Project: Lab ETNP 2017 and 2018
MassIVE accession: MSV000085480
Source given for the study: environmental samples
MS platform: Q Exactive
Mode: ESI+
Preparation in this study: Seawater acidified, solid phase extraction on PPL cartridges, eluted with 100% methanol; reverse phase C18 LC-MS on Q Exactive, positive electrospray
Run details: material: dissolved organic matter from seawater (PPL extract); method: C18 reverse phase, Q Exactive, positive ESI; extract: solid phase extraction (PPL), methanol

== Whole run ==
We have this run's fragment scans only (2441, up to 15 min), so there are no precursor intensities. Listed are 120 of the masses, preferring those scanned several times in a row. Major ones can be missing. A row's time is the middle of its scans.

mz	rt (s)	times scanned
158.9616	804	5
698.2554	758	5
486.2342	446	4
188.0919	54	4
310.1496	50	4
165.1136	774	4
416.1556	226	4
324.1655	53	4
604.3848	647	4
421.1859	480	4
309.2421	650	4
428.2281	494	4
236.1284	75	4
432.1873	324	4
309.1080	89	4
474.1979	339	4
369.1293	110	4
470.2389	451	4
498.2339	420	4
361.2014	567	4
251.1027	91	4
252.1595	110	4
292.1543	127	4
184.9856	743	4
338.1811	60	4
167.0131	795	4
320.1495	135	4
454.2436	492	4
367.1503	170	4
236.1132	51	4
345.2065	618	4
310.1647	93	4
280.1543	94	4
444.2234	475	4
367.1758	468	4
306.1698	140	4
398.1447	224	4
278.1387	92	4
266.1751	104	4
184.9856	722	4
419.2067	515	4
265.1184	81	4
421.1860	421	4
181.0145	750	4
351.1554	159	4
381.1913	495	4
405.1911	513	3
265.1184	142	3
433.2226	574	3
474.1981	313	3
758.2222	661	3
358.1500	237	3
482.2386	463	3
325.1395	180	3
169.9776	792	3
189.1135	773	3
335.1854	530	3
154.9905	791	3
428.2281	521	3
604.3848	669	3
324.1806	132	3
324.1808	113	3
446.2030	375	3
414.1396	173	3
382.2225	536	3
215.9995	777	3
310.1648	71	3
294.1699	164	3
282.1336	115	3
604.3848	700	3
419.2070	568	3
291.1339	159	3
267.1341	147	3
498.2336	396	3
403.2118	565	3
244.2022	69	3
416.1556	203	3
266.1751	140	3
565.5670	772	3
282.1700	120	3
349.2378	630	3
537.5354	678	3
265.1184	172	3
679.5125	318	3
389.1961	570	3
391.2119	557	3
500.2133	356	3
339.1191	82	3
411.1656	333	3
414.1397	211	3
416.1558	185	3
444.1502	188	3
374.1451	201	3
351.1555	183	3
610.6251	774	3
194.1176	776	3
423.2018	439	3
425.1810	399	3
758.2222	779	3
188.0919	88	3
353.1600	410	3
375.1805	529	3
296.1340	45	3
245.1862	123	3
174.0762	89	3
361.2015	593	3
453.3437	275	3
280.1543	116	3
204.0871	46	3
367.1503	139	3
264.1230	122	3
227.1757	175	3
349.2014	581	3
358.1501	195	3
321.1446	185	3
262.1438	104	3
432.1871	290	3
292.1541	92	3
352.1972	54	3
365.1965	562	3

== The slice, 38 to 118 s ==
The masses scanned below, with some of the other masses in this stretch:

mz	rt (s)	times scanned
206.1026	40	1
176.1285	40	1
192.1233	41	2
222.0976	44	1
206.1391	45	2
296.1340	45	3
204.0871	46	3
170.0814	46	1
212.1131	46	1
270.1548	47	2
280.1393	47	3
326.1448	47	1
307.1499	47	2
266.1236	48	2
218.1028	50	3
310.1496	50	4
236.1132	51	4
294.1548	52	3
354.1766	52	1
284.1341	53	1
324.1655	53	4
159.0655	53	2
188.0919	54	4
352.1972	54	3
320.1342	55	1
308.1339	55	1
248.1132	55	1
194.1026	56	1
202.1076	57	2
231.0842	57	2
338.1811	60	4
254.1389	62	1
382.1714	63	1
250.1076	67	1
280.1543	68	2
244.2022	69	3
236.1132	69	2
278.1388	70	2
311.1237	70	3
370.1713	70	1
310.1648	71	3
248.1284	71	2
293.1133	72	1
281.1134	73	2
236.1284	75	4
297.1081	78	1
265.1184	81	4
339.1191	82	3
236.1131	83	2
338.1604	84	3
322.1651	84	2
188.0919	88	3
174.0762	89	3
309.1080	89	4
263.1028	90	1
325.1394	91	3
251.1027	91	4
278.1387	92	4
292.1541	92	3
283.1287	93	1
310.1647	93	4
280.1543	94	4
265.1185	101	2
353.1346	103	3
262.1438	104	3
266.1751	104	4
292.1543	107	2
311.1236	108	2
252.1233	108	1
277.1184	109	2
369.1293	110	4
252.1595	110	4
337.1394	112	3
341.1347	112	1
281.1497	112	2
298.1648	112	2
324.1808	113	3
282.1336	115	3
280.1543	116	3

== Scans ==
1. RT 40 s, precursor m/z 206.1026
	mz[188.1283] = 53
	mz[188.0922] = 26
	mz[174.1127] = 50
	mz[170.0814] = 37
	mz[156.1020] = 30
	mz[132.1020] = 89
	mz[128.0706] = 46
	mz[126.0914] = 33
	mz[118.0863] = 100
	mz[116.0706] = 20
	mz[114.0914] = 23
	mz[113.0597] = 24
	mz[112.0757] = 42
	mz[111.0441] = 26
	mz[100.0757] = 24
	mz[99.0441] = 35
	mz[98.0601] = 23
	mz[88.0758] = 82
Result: Composition C8H16NO5+; not identified further. Confidence 1.00.
Peak assignments:
  188.0922 C8H14NO4+ loss of H2O
  170.0814 C8H12NO3+ loss of 2 H2O
  132.1020 C6H14NO2+ loss of C2H2O3
  128.0706 C6H10NO2+ loss of C2H6O3
  126.0914 C7H12NO+ loss of CH4O4
  118.0863 C5H12NO2+ loss of C3H4O3
  116.0706 C5H10NO2+ loss of C3H6O3
  114.0914 C6H12NO+ loss of C2H4O4
  113.0597 C6H9O2+ loss of C2H7NO3
  112.0757 C6H10NO+ loss of C2H6O4
  111.0441 C6H7O2+
  100.0757 C5H10NO+ loss of C3H6O4
  99.0441 C5H7O2+ loss of C3H9NO3
  98.0601 C5H8NO+ loss of C3H8O4
  88.0758 C4H10NO+ loss of C4H6O4

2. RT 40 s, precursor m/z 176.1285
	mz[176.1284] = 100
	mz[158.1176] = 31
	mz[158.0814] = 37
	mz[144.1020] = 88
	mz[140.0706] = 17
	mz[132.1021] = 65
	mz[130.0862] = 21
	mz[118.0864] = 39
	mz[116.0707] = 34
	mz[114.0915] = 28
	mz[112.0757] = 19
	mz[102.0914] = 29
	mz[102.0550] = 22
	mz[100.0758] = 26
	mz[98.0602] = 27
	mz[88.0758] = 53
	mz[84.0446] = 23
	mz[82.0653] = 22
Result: C8H18NO3+; most likely C8H17NO3 as [M+H]+. No structure assigned. Confidence 0.85.
Peak assignments:
  176.1284 precursor
  158.1176 C8H16NO2+ loss of H2O
  144.1020 C7H14NO2+ loss of CH4O
  132.1021 C6H14NO2+ loss of C2H4O
  130.0862 C6H12NO2+ loss of C2H6O
  118.0864 C5H12NO2+ loss of C3H6O
  116.0707 C5H10NO2+ loss of C3H8O
  114.0915 C6H12NO+ loss of C2H6O2
  112.0757 C6H10NO+
  102.0914 C5H12NO+ loss of C3H6O2
  102.0550 C4H8NO2+ loss of C4H10O
  100.0758 C5H10NO+ loss of C3H8O2
  98.0602 C5H8NO+
  88.0758 C4H10NO+ loss of C4H8O2
  84.0446 C4H6NO+
  82.0653 C5H8N+

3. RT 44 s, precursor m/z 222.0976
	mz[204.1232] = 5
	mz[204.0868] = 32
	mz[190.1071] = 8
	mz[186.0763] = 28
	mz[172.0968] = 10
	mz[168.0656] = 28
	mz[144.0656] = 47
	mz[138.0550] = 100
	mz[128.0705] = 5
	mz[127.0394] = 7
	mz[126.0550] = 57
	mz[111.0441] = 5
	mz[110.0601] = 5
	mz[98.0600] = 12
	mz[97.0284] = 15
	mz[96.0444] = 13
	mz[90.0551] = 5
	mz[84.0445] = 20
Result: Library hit: N-acetylglucosamine; C8H15NO6; [M+H]+; CC(O)=NC1C(O)OC(CO)C(O)C1O. Alternative with the same formula: N-Acetyl-D-Mannosamine (CC(=O)NC(C=O)C(O)C(O)C(O)CO). (Organooxygen compounds).
Peak assignments:
  204.0868 C8H14NO5+ loss of H2O
  186.0763 C8H12NO4+ loss of 2 H2O
  168.0656 C8H10NO3+ loss of 3 H2O
  144.0656 C6H10NO3+ loss of C2H6O3
  138.0550 C7H8NO2+
  127.0394 C6H7O3+
  126.0550 C6H8NO2+
  98.0600 C5H8NO+ loss of C3H8O5
  97.0284 C5H5O2+
  96.0444 C5H6NO+
  84.0445 C4H6NO+ loss of C4H10O5

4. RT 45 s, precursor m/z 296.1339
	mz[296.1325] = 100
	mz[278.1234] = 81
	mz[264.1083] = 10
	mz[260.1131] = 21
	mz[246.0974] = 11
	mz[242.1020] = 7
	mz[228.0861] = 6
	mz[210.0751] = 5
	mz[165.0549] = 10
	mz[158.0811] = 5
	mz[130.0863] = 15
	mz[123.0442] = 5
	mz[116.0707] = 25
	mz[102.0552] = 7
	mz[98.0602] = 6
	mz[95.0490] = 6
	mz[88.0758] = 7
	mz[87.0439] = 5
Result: C11H22NO8+; most likely C11H21NO8 as [M+H]+. No structure assigned. Confidence 0.96.
Peak assignments:
  296.1325 precursor
  278.1234 C11H20NO7+ loss of H2O
  264.1083 C10H18NO7+ loss of CH4O
  260.1131 C11H18NO6+ loss of 2 H2O
  246.0974 C10H16NO6+
  242.1020 C11H16NO5+ loss of 3 H2O
  228.0861 C10H14NO5+
  210.0751 C10H12NO4+
  165.0549 C9H9O3+
  158.0811 C7H12NO3+ loss of C4H10O5
  130.0863 C6H12NO2+ loss of C5H10O6
  123.0442 C7H7O2+
  116.0707 C5H10NO2+ loss of C6H12O6
  102.0552 C4H8NO2+ loss of C7H14O6
  98.0602 C5H8NO+ loss of C6H14O7
  95.0490 C6H7O+
  88.0758 C4H10NO+
  87.0439 C4H7O2+

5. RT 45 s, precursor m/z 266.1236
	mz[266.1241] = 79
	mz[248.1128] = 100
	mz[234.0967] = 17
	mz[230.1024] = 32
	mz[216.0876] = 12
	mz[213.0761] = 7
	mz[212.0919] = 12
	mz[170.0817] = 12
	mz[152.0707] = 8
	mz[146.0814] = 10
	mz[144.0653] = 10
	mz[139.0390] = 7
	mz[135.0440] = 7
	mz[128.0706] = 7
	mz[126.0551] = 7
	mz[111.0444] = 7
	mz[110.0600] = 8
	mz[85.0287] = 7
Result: C10H20NO7+; most likely C10H19NO7 as [M+H]+. No structure assigned. Confidence 0.97.
Peak assignments:
  266.1241 precursor
  248.1128 C10H18NO6+ loss of H2O
  234.0967 C9H16NO6+ loss of CH4O
  230.1024 C10H16NO5+ loss of 2 H2O
  216.0876 C9H14NO5+
  213.0761 C10H13O5+ loss of 2 H2O + NH3
  212.0919 C10H14NO4+ loss of 3 H2O
  170.0817 C8H12NO3+
  152.0707 C8H10NO2+
  146.0814 C6H12NO3+ loss of C4H8O4
  144.0653 C6H10NO3+ loss of C4H10O4
  139.0390 C7H7O3+
  135.0440 C8H7O2+
  128.0706 C6H10NO2+ loss of C4H10O5
  126.0551 C6H8NO2+
  111.0444 C6H7O2+
  110.0600 C6H8NO+
  85.0287 C4H5O2+ loss of C6H15NO5

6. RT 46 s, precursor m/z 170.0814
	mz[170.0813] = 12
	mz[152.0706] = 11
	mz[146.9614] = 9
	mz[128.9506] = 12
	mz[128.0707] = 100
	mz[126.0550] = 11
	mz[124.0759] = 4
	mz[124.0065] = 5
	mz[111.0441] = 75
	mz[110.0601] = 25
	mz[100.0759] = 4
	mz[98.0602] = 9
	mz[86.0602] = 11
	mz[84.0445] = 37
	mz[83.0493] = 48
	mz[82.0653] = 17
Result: Composition C8H12NO3+; not identified further. Confidence 1.00.
Peak assignments:
  170.0813 precursor
  152.0706 C8H10NO2+ loss of H2O
  128.0707 C6H10NO2+ loss of C2H2O
  126.0550 C6H8NO2+ loss of C2H4O
  124.0759 C7H10NO+ loss of CH2O2
  111.0441 C6H7O2+ loss of C2H5NO
  110.0601 C6H8NO+ loss of C2H4O2
  100.0759 C5H10NO+ loss of C3H2O2
  98.0602 C5H8NO+ loss of C3H4O2
  86.0602 C4H8NO+ loss of C4H4O2
  84.0445 C4H6NO+ loss of C4H6O2
  83.0493 C5H7O+ loss of C3H5NO2
  82.0653 C5H8N+ loss of C3H4O3

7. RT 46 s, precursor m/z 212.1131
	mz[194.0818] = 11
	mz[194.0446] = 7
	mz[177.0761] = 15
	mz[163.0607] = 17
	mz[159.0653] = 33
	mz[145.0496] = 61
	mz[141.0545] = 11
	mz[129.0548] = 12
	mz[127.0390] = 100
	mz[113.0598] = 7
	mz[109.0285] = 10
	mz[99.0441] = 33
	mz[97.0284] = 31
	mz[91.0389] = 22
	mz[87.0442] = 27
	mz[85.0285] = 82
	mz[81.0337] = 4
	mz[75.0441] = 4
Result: C7H18NO6+; most likely C7H14O6 as [M+NH4]+. No structure assigned. Confidence 0.98.
Peak assignments:
  177.0761 C7H13O5+ loss of H2O + NH3
  163.0607 C6H11O5+
  159.0653 C7H11O4+ loss of 2 H2O + NH3
  145.0496 C6H9O4+
  141.0545 C7H9O3+
  129.0548 C6H9O3+
  127.0390 C6H7O3+
  113.0598 C6H9O2+
  109.0285 C6H5O2+
  99.0441 C5H7O2+
  97.0284 C5H5O2+
  91.0389 C3H7O3+ loss of C4H11NO3
  87.0442 C4H7O2+
  85.0285 C4H5O2+

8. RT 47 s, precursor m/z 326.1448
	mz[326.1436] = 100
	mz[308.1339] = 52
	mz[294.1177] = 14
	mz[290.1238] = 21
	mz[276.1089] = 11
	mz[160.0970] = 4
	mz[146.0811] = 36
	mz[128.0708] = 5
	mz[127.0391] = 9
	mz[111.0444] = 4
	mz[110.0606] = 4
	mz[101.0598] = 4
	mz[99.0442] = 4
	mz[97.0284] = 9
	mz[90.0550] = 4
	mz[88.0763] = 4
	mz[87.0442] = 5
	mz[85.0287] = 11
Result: C12H24NO9+; most likely C12H23NO9 as [M+H]+. No structure assigned. Confidence 0.97. Likely class: Organooxygen compounds.
Peak assignments:
  326.1436 precursor
  308.1339 C12H22NO8+ loss of H2O
  294.1177 C11H20NO8+ loss of CH4O
  290.1238 C12H20NO7+ loss of 2 H2O
  276.1089 C11H18NO7+
  160.0970 C7H14NO3+ loss of C5H10O6
  146.0811 C6H12NO3+ loss of C6H12O6
  128.0708 C6H10NO2+ loss of C6H14O7
  127.0391 C6H7O3+
  111.0444 C6H7O2+
  110.0606 C6H8NO+
  101.0598 C5H9O2+
  99.0442 C5H7O2+
  97.0284 C5H5O2+
  90.0550 C3H8NO2+
  88.0763 C4H10NO+
  87.0442 C4H7O2+
  85.0287 C4H5O2+

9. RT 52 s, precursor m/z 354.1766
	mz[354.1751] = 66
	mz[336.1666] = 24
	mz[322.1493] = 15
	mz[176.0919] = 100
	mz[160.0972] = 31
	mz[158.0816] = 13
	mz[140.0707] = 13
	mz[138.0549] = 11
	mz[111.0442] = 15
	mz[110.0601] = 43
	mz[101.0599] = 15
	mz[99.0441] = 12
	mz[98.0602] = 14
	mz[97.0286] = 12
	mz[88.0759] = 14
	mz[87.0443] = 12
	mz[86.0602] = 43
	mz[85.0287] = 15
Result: Composition C14H28NO9+; not identified further. Confidence 0.97. Likely class: Organooxygen compounds.
Peak assignments:
  354.1751 precursor
  336.1666 C14H26NO8+ loss of H2O
  322.1493 C13H24NO8+ loss of CH4O
  176.0919 C7H14NO4+ loss of C7H14O5
  160.0972 C7H14NO3+ loss of C7H14O6
  158.0816 C7H12NO3+ loss of C7H16O6
  140.0707 C7H10NO2+
  138.0549 C7H8NO2+
  111.0442 C6H7O2+
  110.0601 C6H8NO+
  101.0599 C5H9O2+
  99.0441 C5H7O2+
  98.0602 C5H8NO+
  97.0286 C5H5O2+
  88.0759 C4H10NO+
  87.0443 C4H7O2+
  86.0602 C4H8NO+
  85.0287 C4H5O2+

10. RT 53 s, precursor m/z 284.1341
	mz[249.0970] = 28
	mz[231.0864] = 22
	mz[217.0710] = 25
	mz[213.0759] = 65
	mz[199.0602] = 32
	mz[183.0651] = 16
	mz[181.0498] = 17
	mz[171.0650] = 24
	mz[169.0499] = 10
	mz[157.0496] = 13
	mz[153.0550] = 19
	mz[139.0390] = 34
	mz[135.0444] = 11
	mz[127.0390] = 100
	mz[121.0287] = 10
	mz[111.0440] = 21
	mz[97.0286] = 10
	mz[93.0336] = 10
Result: C10H22NO8+; most likely C10H18O8 as [M+NH4]+. No structure assigned. Confidence 0.99.
Peak assignments:
  249.0970 C10H17O7+ loss of H2O + NH3
  231.0864 C10H15O6+ loss of 2 H2O + NH3
  217.0710 C9H13O6+
  213.0759 C10H13O5+
  199.0602 C9H11O5+
  183.0651 C9H11O4+
  181.0498 C9H9O4+
  171.0650 C8H11O4+
  169.0499 C8H9O4+
  157.0496 C7H9O4+
  153.0550 C8H9O3+
  139.0390 C7H7O3+
  135.0444 C8H7O2+
  127.0390 C6H7O3+
  121.0287 C7H5O2+
  111.0440 C6H7O2+
  97.0286 C5H5O2+
  93.0336 C6H5O+

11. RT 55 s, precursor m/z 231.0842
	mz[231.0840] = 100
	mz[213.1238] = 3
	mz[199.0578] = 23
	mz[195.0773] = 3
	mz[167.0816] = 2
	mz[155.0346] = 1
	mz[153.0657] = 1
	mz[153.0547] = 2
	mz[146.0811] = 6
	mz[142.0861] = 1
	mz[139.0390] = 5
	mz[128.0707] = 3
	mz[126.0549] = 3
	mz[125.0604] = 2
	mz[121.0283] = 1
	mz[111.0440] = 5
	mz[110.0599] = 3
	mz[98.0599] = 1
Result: C8H16NaO6+; most likely C8H16O6 as [M+Na]+. No structure assigned. Confidence 0.91.
Peak assignments:
  231.0840 precursor
  199.0578 C7H12NaO5+ loss of CH4O
  153.0547 C8H9O3+
  139.0390 C7H7O3+
  125.0604 C7H9O2+
  121.0283 C7H5O2+
  111.0440 C6H7O2+

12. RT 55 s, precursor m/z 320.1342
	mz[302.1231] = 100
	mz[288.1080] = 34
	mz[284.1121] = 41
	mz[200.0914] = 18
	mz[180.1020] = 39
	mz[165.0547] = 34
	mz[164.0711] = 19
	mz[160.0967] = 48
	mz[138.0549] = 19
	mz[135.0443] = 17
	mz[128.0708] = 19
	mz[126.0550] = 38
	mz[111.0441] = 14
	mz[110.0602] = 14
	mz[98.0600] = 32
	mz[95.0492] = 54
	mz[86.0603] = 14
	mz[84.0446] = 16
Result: Composition C13H22NO8+; not identified further. Confidence 0.97.
Peak assignments:
  302.1231 C13H20NO7+ loss of H2O
  288.1080 C12H18NO7+ loss of CH4O
  284.1121 C13H18NO6+ loss of 2 H2O
  200.0914 C9H14NO4+ loss of C4H8O4
  180.1020 C10H14NO2+ loss of C3H8O6
  165.0547 C9H9O3+
  164.0711 C9H10NO2+
  160.0967 C7H14NO3+ loss of C6H8O5
  138.0549 C7H8NO2+ loss of C6H14O6
  135.0443 C8H7O2+
  128.0708 C6H10NO2+ loss of C7H12O6
  126.0550 C6H8NO2+ loss of C7H14O6
  111.0441 C6H7O2+
  110.0602 C6H8NO+
  98.0600 C5H8NO+
  95.0492 C6H7O+
  86.0603 C4H8NO+
  84.0446 C4H6NO+

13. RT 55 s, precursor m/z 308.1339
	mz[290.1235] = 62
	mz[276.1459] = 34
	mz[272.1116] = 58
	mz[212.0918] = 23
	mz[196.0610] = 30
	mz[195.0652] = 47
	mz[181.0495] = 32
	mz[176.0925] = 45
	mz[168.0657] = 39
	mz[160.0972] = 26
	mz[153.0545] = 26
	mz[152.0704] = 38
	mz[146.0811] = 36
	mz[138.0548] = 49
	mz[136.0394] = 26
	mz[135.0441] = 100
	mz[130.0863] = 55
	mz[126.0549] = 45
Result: C12H22NO8+; most likely C12H21NO8 as [M+H]+. No structure assigned. Confidence 0.95. Likely class: Organooxygen compounds.
Peak assignments:
  290.1235 C12H20NO7+ loss of H2O
  272.1116 C12H18NO6+ loss of 2 H2O
  212.0918 C10H14NO4+
  196.0610 C9H10NO4+
  195.0652 C10H11O4+
  181.0495 C9H9O4+
  176.0925 C7H14NO4+ loss of C5H8O4
  168.0657 C8H10NO3+
  160.0972 C7H14NO3+ loss of C5H8O5
  153.0545 C8H9O3+
  152.0704 C8H10NO2+
  146.0811 C6H12NO3+ loss of C6H10O5
  138.0548 C7H8NO2+
  136.0394 C7H6NO2+
  135.0441 C8H7O2+
  130.0863 C6H12NO2+ loss of C6H10O6
  126.0549 C6H8NO2+ loss of C6H14O6

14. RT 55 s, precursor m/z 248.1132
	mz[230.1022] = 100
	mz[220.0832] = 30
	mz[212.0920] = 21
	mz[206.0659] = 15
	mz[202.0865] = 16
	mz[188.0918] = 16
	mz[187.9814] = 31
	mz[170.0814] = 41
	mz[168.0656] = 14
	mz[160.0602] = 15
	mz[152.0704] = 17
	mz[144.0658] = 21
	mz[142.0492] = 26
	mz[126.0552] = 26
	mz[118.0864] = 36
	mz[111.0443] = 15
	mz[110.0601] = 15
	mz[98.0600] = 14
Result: Composition C10H18NO6+; not identified further. Confidence 1.00.
Peak assignments:
  230.1022 C10H16NO5+ loss of H2O
  212.0920 C10H14NO4+ loss of 2 H2O
  206.0659 C7H12NO6+ loss of C3H6
  188.0918 C8H14NO4+ loss of C2H4O2
  170.0814 C8H12NO3+ loss of C2H6O3
  168.0656 C8H10NO3+
  160.0602 C6H10NO4+ loss of C4H8O2
  152.0704 C8H10NO2+
  144.0658 C6H10NO3+ loss of C4H8O3
  142.0492 C6H8NO3+ loss of C4H10O3
  126.0552 C6H8NO2+ loss of C4H10O4
  118.0864 C5H12NO2+ loss of C5H6O4
  111.0443 C6H7O2+ loss of C4H11NO4
  110.0601 C6H8NO+ loss of C4H10O5
  98.0600 C5H8NO+ loss of C5H10O5

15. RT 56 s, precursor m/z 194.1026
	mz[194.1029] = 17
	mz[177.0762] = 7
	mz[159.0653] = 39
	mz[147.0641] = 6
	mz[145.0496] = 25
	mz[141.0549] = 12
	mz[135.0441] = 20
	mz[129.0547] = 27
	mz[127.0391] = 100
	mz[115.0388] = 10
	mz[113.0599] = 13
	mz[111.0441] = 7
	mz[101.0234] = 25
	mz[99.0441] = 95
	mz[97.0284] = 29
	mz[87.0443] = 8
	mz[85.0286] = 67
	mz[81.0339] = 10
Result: C7H16NO5+; most likely C7H12O5 as [M+NH4]+. No structure assigned. Confidence 0.98.
Peak assignments:
  194.1029 precursor
  177.0762 C7H13O5+ loss of NH3
  159.0653 C7H11O4+ loss of H2O + NH3
  145.0496 C6H9O4+
  141.0549 C7H9O3+ loss of 2 H2O + NH3
  129.0547 C6H9O3+
  127.0391 C6H7O3+
  115.0388 C5H7O3+
  113.0599 C6H9O2+
  111.0441 C6H7O2+
  101.0234 C4H5O3+
  99.0441 C5H7O2+
  97.0284 C5H5O2+
  87.0443 C4H7O2+ loss of C3H9NO3
  85.0286 C4H5O2+
  81.0339 C5H5O+

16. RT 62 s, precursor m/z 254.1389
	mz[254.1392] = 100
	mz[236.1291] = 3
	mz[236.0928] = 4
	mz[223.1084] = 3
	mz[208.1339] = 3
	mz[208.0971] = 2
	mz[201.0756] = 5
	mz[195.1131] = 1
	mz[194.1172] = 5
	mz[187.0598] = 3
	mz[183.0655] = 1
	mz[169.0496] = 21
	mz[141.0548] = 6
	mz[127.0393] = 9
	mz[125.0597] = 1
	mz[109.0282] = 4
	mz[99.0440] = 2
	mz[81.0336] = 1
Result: Composition C13H20NO4+; not identified further. Confidence 1.00.
Peak assignments:
  254.1392 precursor
  236.1291 C13H18NO3+ loss of H2O
  208.1339 C12H18NO2+ loss of CH2O2
  208.0971 C11H14NO3+ loss of C2H6O
  194.1172 C11H16NO2+ loss of C2H4O2
  183.0655 C9H11O4+ loss of C4H9N
  169.0496 C8H9O4+ loss of C5H11N
  141.0548 C7H9O3+ loss of C6H11NO
  127.0393 C6H7O3+ loss of C7H13NO
  125.0597 C7H9O2+ loss of C6H11NO2
  109.0282 C6H5O2+ loss of C7H15NO2
  99.0440 C5H7O2+ loss of C8H13NO2
  81.0336 C5H5O+ loss of C8H15NO3

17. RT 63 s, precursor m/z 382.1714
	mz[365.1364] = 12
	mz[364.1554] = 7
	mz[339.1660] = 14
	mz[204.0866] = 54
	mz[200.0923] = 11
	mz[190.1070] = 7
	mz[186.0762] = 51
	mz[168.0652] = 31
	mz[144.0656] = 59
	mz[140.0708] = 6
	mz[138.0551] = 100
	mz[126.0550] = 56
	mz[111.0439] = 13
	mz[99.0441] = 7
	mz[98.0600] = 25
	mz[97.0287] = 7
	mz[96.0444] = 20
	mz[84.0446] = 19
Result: C15H28NO10+; most likely C15H27NO10 as [M+H]+. No structure assigned. Confidence 0.96. Likely class: Organooxygen compounds.
Peak assignments:
  339.1660 C14H27O9+ loss of HNCO
  204.0866 C8H14NO5+ loss of C7H14O5
  200.0923 C9H14NO4+ loss of C6H14O6
  190.1070 C8H16NO4+ loss of C7H12O6
  186.0762 C8H12NO4+ loss of C7H16O6
  168.0652 C8H10NO3+
  144.0656 C6H10NO3+
  140.0708 C7H10NO2+
  138.0551 C7H8NO2+
  126.0550 C6H8NO2+
  111.0439 C6H7O2+
  99.0441 C5H7O2+
  98.0600 C5H8NO+
  97.0287 C5H5O2+
  96.0444 C5H6NO+
  84.0446 C4H6NO+

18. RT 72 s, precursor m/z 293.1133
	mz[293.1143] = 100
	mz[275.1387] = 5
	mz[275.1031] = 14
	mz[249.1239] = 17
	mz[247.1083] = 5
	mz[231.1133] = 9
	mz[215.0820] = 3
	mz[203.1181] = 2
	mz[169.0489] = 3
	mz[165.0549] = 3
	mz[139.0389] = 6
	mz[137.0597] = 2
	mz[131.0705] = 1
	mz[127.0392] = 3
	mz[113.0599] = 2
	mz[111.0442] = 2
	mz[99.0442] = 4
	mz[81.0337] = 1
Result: Composition C14H17N2O5+; not identified further. Confidence 1.00.
Peak assignments:
  293.1143 precursor
  275.1031 C14H15N2O4+ loss of H2O
  249.1239 C13H17N2O3+ loss of CO2
  247.1083 C13H15N2O3+ loss of CH2O2
  231.1133 C13H15N2O2+ loss of CH2O3
  215.0820 C12H11N2O2+ loss of C2H6O3
  203.1181 C12H15N2O+ loss of C2H2O4
  169.0489 C8H9O4+ loss of C6H8N2O
  165.0549 C9H9O3+ loss of C5H8N2O2
  139.0389 C7H7O3+ loss of C7H10N2O2
  137.0597 C8H9O2+ loss of C6H8N2O3
  131.0705 C6H11O3+ loss of C8H6N2O2
  127.0392 C6H7O3+ loss of C8H10N2O2
  113.0599 C6H9O2+ loss of C8H8N2O3
  111.0442 C6H7O2+ loss of C8H10N2O3
  99.0442 C5H7O2+ loss of C9H10N2O3
  81.0337 C5H5O+

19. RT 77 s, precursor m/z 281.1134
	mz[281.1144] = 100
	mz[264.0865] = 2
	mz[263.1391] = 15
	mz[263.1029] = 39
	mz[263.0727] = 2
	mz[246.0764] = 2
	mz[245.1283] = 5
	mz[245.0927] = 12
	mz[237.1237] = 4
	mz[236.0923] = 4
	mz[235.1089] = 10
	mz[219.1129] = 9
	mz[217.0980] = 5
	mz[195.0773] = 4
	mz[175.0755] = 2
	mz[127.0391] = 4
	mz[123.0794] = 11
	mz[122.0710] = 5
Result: Composition C13H17N2O5+; not identified further. Confidence 1.00.
Peak assignments:
  281.1144 precursor
  264.0865 C13H14NO5+ loss of NH3
  263.1029 C13H15N2O4+ loss of H2O
  246.0764 C13H12NO4+ loss of H2O + NH3
  245.0927 C13H13N2O3+ loss of 2 H2O
  237.1237 C12H17N2O3+ loss of CO2
  236.0923 C12H14NO4+ loss of CH3NO
  235.1089 C12H15N2O3+ loss of CH2O2
  219.1129 C12H15N2O2+ loss of CH2O3
  217.0980 C12H13N2O2+ loss of CH2O2 + H2O
  195.0773 C9H11N2O3+ loss of C4H6O2
  175.0755 C11H11O2+ loss of C2H6N2O3
  127.0391 C6H7O3+ loss of C7H10N2O2

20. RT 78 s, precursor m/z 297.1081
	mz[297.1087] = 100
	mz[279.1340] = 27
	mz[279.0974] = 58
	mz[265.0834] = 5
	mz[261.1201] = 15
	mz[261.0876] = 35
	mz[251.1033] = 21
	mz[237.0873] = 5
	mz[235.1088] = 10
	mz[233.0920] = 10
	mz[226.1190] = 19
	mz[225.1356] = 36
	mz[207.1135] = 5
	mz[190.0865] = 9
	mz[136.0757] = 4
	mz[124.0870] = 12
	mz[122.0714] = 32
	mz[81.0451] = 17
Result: Composition C13H17N2O6+; not identified further. Confidence 1.00.
Peak assignments:
  297.1087 precursor
  279.0974 C13H15N2O5+ loss of H2O
  261.0876 C13H13N2O4+ loss of 2 H2O
  251.1033 C12H15N2O4+ loss of CH2O2
  237.0873 C11H13N2O4+ loss of C2H4O2
  235.1088 C12H15N2O3+ loss of CH2O3
  233.0920 C12H13N2O3+ loss of CH2O2 + H2O
  207.1135 C11H15N2O2+ loss of C2H2O4
  190.0865 C11H12NO2+ loss of C2H5NO4
  136.0757 C8H10NO+ loss of C5H7NO5
  81.0451 C4H5N2+

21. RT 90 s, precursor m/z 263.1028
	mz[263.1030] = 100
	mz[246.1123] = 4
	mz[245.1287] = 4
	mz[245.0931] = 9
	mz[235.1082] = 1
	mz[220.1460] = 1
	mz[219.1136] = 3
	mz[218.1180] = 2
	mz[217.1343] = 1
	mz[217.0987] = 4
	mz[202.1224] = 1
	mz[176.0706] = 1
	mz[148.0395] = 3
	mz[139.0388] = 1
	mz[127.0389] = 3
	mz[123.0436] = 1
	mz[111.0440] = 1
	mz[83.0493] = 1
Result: Composition C13H15N2O4+; not identified further. Confidence 0.99.
Peak assignments:
  263.1030 precursor
  245.0931 C13H13N2O3+ loss of H2O
  235.1082 C12H15N2O3+ loss of CO
  219.1136 C12H15N2O2+ loss of CO2
  176.0706 C10H10NO2+ loss of C3H5NO2
  148.0395 C8H6NO2+ loss of C5H9NO2
  139.0388 C7H7O3+ loss of C6H8N2O
  127.0389 C6H7O3+ loss of C7H8N2O
  123.0436 C7H7O2+ loss of C6H8N2O2
  111.0440 C6H7O2+ loss of C7H8N2O2
  83.0493 C5H7O+ loss of C8H8N2O3

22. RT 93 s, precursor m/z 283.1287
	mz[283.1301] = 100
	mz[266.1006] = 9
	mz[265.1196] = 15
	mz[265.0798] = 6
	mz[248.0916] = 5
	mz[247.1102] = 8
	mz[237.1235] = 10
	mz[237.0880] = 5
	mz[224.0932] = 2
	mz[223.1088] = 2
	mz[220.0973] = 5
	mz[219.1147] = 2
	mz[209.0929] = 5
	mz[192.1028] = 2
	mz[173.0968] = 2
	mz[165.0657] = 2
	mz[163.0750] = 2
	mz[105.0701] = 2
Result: Composition C13H19N2O5+; not identified further. Confidence 1.00.
Peak assignments:
  283.1301 precursor
  265.1196 C13H17N2O4+ loss of H2O
  248.0916 C13H14NO4+ loss of H2O + NH3
  237.1235 C12H17N2O3+ loss of CH2O2
  237.0880 C11H13N2O4+ loss of C2H6O
  223.1088 C11H15N2O3+ loss of C2H4O2
  220.0973 C12H14NO3+ loss of CH5NO2
  209.0929 C10H13N2O3+ loss of C3H6O2
  192.1028 C11H14NO2+ loss of C2H5NO3
  173.0968 C12H13O+ loss of CH6N2O4
  165.0657 C8H9N2O2+ loss of C5H10O3
  163.0750 C10H11O2+ loss of C3H8N2O3
  105.0701 C8H9+ loss of C5H10N2O5

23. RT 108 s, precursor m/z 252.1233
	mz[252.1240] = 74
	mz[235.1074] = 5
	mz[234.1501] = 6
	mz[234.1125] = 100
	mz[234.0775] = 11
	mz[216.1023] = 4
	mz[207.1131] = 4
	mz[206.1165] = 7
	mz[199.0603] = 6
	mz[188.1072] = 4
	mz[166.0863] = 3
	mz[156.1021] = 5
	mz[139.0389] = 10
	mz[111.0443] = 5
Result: C13H18NO4+; most likely C13H17NO4 as [M+H]+. No structure assigned. Confidence 0.85.
Peak assignments:
  252.1240 precursor
  234.1125 C13H16NO3+ loss of H2O
  188.1072 C12H14NO+ loss of CH2O2 + H2O
  156.1021 C8H14NO2+ loss of C5H4O2
  139.0389 C7H7O3+ loss of C6H11NO
  111.0443 C6H7O2+ loss of C7H11NO2

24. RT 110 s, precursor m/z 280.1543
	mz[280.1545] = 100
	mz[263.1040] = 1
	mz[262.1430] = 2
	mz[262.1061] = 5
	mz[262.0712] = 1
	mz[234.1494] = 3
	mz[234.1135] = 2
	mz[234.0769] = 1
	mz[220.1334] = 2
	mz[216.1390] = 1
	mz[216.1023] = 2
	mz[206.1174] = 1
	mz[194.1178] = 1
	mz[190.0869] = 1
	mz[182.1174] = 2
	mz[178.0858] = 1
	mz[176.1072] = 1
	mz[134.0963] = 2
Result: Best ion formula, uncertain: C15H22NO4+. Confidence 0.80.
Peak assignments:
  280.1545 precursor
  262.1430 C15H20NO3+ loss of H2O
  234.1494 C14H20NO2+ loss of CH2O2
  234.1135 C13H16NO3+ loss of C2H6O
  220.1334 C13H18NO2+ loss of C2H4O2
  216.1390 C14H18NO+ loss of CH2O2 + H2O
  216.1023 C13H14NO2+
  206.1174 C12H16NO2+ loss of C3H6O2
  194.1178 C11H16NO2+ loss of C4H6O2
  190.0869 C11H12NO2+ loss of C4H10O2
  182.1174 C10H16NO2+ loss of C5H6O2
  178.0858 C10H12NO2+ loss of C5H10O2
  176.1072 C11H14NO+ loss of C4H8O3
  134.0963 C9H12N+ loss of C6H10O4

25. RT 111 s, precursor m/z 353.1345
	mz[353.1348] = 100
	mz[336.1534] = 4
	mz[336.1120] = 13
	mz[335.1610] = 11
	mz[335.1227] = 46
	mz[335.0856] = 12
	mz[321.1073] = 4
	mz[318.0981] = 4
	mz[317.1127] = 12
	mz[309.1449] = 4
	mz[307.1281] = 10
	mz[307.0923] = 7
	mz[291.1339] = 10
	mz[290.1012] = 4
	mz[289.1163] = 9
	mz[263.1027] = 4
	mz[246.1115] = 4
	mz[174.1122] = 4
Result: Composition C16H21N2O7+; not identified further. This scan alone may not settle the call. Confidence 0.97.
Peak assignments:
  353.1348 precursor
  335.1227 C16H19N2O6+ loss of H2O
  321.1073 C15H17N2O6+ loss of CH4O
  318.0981 C16H16NO6+ loss of H2O + NH3
  317.1127 C16H17N2O5+ loss of 2 H2O
  309.1449 C15H21N2O5+ loss of CO2
  307.1281 C15H19N2O5+ loss of CH2O2
  307.0923 C14H15N2O6+ loss of C2H6O
  291.1339 C15H19N2O4+ loss of CH2O3
  290.1012 C15H16NO5+ loss of CH5NO2
  289.1163 C12H19NO7+•
  263.1027 C13H15N2O4+ loss of C3H6O3
  246.1115 C14H16NO3+ loss of C2H5NO4
  174.1122 C8H16NO3+ loss of C8H5NO4

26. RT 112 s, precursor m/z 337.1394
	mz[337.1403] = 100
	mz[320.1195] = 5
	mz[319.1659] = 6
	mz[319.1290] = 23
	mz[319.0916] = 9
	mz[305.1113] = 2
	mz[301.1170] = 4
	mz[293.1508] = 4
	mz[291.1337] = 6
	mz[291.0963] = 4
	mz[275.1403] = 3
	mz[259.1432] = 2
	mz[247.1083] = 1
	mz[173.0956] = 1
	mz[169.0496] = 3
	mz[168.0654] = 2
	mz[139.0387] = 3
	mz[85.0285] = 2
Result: C16H21N2O6+; most likely C16H20N2O6 as [M+H]+. No structure assigned. Confidence 0.84.
Peak assignments:
  337.1403 precursor
  319.1290 C16H19N2O5+ loss of H2O
  301.1170 C16H17N2O4+ loss of 2 H2O
  293.1508 C15H21N2O4+ loss of CO2
  291.1337 C15H19N2O4+ loss of CH2O2
  291.0963 C14H15N2O5+ loss of C2H6O
  275.1403 C15H19N2O3+ loss of CH2O3
  259.1432 C15H19N2O2+ loss of CH2O4
  247.1083 C13H15N2O3+ loss of C3H6O3
  173.0956 C12H13O+ loss of C4H8N2O5
  169.0496 C8H9O4+ loss of C8H12N2O2
  168.0654 C8H10NO3+ loss of C8H11NO3
  139.0387 C7H7O3+ loss of C9H14N2O3
  85.0285 C4H5O2+

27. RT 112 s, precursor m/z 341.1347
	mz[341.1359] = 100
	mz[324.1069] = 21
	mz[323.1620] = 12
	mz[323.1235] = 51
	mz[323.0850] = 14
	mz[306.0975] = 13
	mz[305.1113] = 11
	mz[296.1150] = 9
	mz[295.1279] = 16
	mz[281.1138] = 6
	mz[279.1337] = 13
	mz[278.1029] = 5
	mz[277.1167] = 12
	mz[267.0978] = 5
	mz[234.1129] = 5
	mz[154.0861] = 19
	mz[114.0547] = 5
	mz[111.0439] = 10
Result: Composition C15H21N2O7+; not identified further. This scan alone may not settle the call. Confidence 0.98.
Peak assignments:
  341.1359 precursor
  324.1069 C15H18NO7+ loss of NH3
  323.1235 C15H19N2O6+ loss of H2O
  306.0975 C15H16NO6+ loss of H2O + NH3
  295.1279 C14H19N2O5+ loss of CH2O2
  281.1138 C13H17N2O5+ loss of C2H4O2
  279.1337 C14H19N2O4+ loss of CH2O3
  278.1029 C14H16NO5+ loss of CH5NO2
  267.0978 C12H15N2O5+ loss of C3H6O2
  234.1129 C13H16NO3+ loss of C2H5NO4
  154.0861 C8H12NO2+ loss of C7H9NO5
  114.0547 C5H8NO2+
  111.0439 C6H7O2+

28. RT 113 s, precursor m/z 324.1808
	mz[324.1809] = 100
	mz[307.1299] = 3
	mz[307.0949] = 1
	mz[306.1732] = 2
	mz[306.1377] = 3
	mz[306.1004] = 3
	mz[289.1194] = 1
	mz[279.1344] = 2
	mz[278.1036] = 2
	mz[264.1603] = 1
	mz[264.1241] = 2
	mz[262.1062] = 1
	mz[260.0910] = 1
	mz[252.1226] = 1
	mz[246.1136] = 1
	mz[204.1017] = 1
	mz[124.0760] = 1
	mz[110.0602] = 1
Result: Best ion formula, uncertain: C17H26NO5+. This scan alone may not settle the call.

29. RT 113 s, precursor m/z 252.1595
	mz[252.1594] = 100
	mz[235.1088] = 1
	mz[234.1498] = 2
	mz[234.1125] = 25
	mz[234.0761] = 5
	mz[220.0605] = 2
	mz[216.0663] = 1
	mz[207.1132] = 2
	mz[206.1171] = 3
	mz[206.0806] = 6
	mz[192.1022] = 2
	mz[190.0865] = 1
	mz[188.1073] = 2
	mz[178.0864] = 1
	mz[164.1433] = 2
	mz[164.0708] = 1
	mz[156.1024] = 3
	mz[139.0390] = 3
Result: Best ion formula, uncertain: C14H22NO3+.

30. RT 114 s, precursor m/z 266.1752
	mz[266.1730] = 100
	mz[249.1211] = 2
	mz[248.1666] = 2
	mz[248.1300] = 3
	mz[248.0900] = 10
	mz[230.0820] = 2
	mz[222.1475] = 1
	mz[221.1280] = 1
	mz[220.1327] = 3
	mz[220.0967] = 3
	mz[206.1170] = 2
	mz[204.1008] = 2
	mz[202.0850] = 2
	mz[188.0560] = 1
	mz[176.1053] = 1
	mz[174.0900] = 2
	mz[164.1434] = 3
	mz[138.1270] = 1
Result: Neutral losses: C2H6O to 220.1327. Small ions: 164.1434 C11H18N+, 138.1270 C9H16N+.

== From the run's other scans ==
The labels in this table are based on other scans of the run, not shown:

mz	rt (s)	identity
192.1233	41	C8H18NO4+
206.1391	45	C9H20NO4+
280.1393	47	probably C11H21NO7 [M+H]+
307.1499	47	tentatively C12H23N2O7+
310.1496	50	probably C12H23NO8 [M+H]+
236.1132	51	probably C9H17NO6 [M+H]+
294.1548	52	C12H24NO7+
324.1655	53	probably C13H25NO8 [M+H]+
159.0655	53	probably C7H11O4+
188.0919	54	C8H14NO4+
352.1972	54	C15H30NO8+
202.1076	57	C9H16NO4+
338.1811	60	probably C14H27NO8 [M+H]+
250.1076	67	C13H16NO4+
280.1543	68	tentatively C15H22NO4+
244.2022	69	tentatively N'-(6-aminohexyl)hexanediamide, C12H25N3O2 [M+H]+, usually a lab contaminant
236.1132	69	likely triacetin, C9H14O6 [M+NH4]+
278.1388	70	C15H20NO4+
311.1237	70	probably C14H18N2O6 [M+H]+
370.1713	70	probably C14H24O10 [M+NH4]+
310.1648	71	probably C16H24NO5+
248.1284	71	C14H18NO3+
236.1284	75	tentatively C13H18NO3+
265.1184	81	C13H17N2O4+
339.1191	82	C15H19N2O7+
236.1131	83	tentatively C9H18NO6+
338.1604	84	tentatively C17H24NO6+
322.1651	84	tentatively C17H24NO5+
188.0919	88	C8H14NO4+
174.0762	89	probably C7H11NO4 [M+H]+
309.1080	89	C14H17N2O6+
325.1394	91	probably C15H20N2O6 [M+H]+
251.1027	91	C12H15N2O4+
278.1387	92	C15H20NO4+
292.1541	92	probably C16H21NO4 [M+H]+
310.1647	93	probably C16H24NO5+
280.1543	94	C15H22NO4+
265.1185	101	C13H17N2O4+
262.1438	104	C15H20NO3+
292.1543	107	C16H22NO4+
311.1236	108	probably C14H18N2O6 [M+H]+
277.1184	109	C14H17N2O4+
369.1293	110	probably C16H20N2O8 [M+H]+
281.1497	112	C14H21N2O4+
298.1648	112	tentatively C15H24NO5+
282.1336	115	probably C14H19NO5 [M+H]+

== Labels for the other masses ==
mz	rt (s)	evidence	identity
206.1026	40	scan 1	C8H16NO5+
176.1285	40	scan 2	probably C8H17NO3 [M+H]+
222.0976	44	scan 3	putatively N-acetylglucosamine or an isomer, C8H15NO6 [M+H]+
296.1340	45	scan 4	probably C11H21NO8 [M+H]+
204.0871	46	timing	probably [M+H-H2O]+ of the molecule that gives 222.0976 (putatively N-acetylglucosamine or an isomer)
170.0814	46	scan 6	C8H12NO3+
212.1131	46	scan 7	probably C7H14O6 [M+NH4]+
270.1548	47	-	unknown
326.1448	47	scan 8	probably C12H23NO9 [M+H]+
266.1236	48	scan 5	probably C10H19NO7 [M+H]+
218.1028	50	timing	probably [M+H-H2O]+ of the molecule that gives 236.1132 (C9H17NO6)
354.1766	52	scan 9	C14H28NO9+
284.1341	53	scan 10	probably C10H18O8 [M+NH4]+
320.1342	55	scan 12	C13H22NO8+
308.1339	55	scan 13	probably C12H21NO8 [M+H]+
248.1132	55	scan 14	C10H18NO6+
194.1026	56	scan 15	probably C7H12O5 [M+NH4]+
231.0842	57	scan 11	probably C8H16O6 [M+Na]+
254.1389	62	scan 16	C13H20NO4+
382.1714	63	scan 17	probably C15H27NO10 [M+H]+
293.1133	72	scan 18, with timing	probably [M+H-H2O]+ of the molecule that gives 311.1237 (C14H18N2O6)
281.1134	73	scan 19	C13H17N2O5+
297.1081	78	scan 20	C13H17N2O6+
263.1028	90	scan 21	C13H15N2O4+
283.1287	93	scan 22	C13H19N2O5+
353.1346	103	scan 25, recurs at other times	probably C16H21N2O7+ (perhaps background, or a peak's tail)
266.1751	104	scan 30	unknown
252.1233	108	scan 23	probably C13H17NO4 [M+H]+
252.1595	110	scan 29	tentatively C14H22NO3+
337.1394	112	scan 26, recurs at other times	probably C16H20N2O6 [M+H]+ (perhaps background, or a peak's tail)
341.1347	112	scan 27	probably C15H21N2O7+
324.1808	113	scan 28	tentatively C17H26NO5+
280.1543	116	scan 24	tentatively C15H22NO4+

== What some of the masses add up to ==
- At 44 s, 2 masses probably come from one molecule, putatively N-acetylglucosamine or an isomer (C8H15NO6): 222.0976 [M+H]+ and 204.0871 [M+H-H2O]+.
- At 51 s, 2 masses probably come from one molecule, C9H17NO6: 236.1132 [M+H]+ and 218.1028 [M+H-H2O]+.
- At 70 s, 2 masses probably come from one molecule, C14H18N2O6: 311.1237 [M+H]+ and 293.1133 [M+H-H2O]+.